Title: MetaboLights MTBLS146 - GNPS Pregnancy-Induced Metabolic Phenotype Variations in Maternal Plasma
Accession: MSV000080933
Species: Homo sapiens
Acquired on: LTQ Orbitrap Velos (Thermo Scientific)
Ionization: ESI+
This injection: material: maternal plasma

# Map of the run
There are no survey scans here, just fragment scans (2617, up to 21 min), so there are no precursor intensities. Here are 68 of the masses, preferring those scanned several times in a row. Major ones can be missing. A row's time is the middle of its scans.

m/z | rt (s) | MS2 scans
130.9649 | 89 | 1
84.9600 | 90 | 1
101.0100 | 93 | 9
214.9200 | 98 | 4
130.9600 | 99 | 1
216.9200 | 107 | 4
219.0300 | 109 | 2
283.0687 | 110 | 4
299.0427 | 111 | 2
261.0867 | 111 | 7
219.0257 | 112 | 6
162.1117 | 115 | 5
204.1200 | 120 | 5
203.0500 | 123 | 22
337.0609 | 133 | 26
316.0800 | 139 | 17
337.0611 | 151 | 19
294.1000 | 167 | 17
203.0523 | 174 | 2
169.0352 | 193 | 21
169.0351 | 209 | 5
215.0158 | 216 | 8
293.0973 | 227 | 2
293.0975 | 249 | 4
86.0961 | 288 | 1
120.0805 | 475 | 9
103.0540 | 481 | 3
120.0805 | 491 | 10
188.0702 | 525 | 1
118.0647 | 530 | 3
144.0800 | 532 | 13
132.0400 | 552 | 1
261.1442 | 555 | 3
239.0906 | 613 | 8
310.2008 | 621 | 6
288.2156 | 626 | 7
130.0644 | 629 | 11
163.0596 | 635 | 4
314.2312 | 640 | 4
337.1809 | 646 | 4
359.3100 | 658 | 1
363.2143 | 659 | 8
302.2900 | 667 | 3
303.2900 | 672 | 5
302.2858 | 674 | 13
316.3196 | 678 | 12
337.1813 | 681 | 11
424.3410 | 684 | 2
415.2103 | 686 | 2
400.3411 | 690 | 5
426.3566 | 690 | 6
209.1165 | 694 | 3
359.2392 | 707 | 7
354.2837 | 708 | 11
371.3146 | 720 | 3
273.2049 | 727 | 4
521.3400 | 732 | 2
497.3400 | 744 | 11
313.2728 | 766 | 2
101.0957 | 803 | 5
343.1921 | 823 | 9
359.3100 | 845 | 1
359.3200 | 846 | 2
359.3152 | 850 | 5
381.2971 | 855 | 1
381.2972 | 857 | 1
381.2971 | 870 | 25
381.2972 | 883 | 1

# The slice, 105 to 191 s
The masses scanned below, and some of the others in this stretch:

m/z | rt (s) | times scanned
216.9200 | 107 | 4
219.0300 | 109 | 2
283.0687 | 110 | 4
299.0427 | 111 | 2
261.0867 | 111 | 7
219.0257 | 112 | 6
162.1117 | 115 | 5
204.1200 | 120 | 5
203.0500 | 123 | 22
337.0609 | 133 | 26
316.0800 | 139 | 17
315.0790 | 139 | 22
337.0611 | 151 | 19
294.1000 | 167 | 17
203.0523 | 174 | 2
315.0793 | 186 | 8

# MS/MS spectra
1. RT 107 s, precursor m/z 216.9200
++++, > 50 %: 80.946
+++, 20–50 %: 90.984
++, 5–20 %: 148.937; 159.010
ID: Reads as inorganic or metal-containing ion. Confidence 0.65.

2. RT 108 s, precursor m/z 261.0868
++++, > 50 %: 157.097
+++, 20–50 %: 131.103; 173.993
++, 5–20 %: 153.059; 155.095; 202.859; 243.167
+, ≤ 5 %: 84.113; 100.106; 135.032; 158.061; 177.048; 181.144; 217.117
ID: [M+Na]+ of C8H18N2O4S, probably 4-(2-Hydroxyethyl)-1-piperazineethanesulfonic acid, O=S(=O)(O)CCN1CCN(CCO)CC1. A better scan would help confirm this. Confidence 0.89.
Peak assignments:
153.059 C5H13O3S+
157.097 C7H13N2O2+
158.061 C5H13NNaOS+
217.117 C7H18N2NaO4+ loss of CS
Candidates for C8H18N2O4S [M+Na]+, with the chance of each:
4-(2-Hydroxyethyl)-1-piperazineethanesulfonic acid, O=S(=O)(O)CCN1CCN(CCO)CC1: 0.89
something else: 0.11

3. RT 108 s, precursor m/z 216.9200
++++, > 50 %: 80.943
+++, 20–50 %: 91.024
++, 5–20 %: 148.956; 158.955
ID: Reads as inorganic or metal-containing ion. Confidence 0.65.

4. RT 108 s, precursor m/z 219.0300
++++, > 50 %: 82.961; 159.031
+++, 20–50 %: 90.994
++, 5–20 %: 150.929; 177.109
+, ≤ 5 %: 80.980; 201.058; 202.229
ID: Reads as inorganic or metal-containing ion. A better scan would help confirm this. Confidence 0.78.

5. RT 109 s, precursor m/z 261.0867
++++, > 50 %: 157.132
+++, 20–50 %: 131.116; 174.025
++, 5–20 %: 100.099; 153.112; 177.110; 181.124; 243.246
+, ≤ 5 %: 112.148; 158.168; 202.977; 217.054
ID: Ion formula C8H18N2NaO4S+; adduct and structure open.

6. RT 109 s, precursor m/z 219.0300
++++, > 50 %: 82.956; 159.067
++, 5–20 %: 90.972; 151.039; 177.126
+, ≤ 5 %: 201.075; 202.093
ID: Reads as inorganic or metal-containing ion. A better scan would help confirm this. Confidence 0.78.

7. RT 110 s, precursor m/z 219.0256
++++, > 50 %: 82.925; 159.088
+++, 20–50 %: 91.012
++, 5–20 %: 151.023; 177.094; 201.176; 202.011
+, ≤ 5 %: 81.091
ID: Reads as inorganic or metal-containing ion. A better scan would help confirm this. Confidence 0.77.

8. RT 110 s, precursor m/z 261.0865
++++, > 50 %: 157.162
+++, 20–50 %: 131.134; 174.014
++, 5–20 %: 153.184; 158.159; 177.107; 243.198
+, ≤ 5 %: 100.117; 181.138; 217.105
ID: Ion formula C8H18N2NaO4S+; adduct and structure open. A better scan would help confirm this. Much of the strong signal is not assigned to this ion.

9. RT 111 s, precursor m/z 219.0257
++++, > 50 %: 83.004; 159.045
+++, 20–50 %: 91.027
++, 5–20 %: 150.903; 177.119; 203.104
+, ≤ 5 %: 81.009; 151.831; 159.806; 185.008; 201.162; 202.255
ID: Reads as inorganic or metal-containing ion. A better scan would help confirm this. Confidence 0.78.

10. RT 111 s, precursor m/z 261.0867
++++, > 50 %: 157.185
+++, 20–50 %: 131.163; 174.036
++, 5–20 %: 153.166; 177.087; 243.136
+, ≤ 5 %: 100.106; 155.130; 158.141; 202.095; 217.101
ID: Ion formula C8H18N2NaO4S+; adduct and structure open. A better scan would help confirm this. Much of the strong signal is not assigned to this ion.

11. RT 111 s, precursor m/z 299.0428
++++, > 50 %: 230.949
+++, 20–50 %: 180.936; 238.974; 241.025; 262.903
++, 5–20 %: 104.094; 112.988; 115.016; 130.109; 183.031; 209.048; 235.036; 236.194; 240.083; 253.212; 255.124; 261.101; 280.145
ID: Best ion formula, uncertain: C8H17KN2NaO4S+. Another ion of the same compound would help confirm this. Much of the strong signal is not assigned to this ion.

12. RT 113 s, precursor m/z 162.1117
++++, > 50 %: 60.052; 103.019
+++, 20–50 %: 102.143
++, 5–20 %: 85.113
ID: Best ion formula, uncertain: C7H16NO3+. Much of the strong signal is not assigned to this ion.

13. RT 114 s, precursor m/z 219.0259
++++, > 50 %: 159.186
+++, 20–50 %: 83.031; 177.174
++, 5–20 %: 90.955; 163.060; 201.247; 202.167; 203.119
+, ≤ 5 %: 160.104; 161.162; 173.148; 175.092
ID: Reads as inorganic or metal-containing ion. A better scan would help confirm this. Confidence 0.76.

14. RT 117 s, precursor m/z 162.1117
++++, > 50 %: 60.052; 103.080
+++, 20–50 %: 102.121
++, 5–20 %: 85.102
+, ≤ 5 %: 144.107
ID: Best ion formula, uncertain: C7H16NO3+. A better scan would help confirm this. Much of the strong signal is not assigned to this ion.

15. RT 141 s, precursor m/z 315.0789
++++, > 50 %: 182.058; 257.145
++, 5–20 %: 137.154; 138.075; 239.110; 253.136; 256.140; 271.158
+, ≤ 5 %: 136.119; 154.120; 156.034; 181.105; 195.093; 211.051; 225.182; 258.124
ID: Ion formula C10H16N2NaO8+; adduct and structure open. A better scan would help confirm this. Much of the strong signal is not assigned to this ion.

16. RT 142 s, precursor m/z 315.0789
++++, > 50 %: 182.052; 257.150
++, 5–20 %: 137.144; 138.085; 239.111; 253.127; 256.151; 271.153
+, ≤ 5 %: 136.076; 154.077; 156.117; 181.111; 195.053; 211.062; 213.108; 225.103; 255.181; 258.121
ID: Ion formula C10H16N2NaO8+; adduct and structure open. A better scan would help confirm this. Much of the strong signal is not assigned to this ion.

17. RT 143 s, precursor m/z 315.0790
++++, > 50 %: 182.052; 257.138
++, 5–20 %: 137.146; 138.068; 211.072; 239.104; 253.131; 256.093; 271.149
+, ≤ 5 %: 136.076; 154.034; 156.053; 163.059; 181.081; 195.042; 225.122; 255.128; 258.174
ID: Best ion formula, uncertain: C10H16N2NaO8+. A better scan would help confirm this. Much of the strong signal is not assigned to this ion.

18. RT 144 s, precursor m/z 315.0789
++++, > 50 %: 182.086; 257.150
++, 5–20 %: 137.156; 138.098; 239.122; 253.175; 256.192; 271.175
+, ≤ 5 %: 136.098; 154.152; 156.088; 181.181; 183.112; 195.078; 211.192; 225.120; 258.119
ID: Best ion formula, uncertain: C10H16N2NaO8+. A better scan would help confirm this. Much of the strong signal is not assigned to this ion.

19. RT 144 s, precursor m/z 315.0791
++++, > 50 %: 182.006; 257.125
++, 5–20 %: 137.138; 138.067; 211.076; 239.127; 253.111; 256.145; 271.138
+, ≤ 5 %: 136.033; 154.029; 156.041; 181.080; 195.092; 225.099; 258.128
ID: Best ion formula, uncertain: C10H16N2NaO8+. A better scan would help confirm this. Much of the strong signal is not assigned to this ion.

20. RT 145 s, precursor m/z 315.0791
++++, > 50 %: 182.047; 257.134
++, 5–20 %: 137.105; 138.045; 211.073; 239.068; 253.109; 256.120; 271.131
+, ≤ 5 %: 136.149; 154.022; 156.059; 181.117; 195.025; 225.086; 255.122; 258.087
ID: Best ion formula, uncertain: C10H16N2NaO8+. A better scan would help confirm this. Much of the strong signal is not assigned to this ion.

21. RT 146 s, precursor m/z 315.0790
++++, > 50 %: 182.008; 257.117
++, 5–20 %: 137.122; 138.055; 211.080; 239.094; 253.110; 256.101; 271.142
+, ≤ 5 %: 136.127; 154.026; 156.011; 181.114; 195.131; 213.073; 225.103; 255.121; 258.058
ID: Best ion formula, uncertain: C10H16N2NaO8+. A better scan would help confirm this. Much of the strong signal is not assigned to this ion.

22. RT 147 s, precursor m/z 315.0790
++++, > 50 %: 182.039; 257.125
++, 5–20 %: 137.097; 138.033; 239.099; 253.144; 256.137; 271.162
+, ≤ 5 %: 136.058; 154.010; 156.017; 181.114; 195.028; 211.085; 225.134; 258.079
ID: Best ion formula, uncertain: C10H16N2NaO8+. A better scan would help confirm this. Much of the strong signal is not assigned to this ion.

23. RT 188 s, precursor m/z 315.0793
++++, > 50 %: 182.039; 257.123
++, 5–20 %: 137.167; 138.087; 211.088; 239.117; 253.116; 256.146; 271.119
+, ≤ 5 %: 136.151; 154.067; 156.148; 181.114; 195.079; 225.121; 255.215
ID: Best ion formula, uncertain: C10H16N2NaO8+. A better scan would help confirm this. Much of the strong signal is not assigned to this ion.

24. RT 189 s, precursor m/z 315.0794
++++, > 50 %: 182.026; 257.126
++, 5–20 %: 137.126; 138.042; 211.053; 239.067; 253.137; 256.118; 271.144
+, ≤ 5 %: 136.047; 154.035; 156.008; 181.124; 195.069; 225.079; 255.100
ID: Best ion formula, uncertain: C10H16N2NaO8+. A better scan would help confirm this. Much of the strong signal is not assigned to this ion.

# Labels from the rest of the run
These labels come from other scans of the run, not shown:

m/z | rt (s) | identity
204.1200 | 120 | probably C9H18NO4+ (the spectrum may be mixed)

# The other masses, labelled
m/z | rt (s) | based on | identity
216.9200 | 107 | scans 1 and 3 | probably an inorganic or metal-containing ion
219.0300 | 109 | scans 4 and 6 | probably an inorganic or metal-containing ion
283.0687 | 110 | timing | probably [M+2Na-H]+ of the molecule that gives 261.0867 (C8H18N2O4S), usually a lab contaminant
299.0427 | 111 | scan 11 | tentatively C8H17KN2NaO4S+ (the spectrum may be mixed)
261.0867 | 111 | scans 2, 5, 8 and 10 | likely 4-(2-Hydroxyethyl)-1-piperazineethanesulfonic acid, C8H18N2O4S [M+Na]+, usually a lab contaminant
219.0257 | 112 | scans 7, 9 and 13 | probably an inorganic or metal-containing ion
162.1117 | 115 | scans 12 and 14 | tentatively C7H16NO3+ (the spectrum may be mixed)
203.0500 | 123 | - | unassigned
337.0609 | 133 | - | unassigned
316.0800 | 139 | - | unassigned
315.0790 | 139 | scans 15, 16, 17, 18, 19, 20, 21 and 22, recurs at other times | probably C10H16N2NaO8+ (the spectrum may be mixed) (perhaps background, or a peak's tail)
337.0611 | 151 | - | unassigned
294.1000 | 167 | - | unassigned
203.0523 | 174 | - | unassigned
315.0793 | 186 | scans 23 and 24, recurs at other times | tentatively C10H16N2NaO8+ (the spectrum may be mixed) (perhaps background, or a peak's tail)

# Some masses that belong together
- At 111 s, 2 masses probably come from one molecule, likely 4-(2-Hydroxyethyl)-1-piperazineethanesulfonic acid (C8H18N2O4S), usually a lab contaminant: 261.0867 [M+Na]+ and 283.0687 [M+2Na-H]+.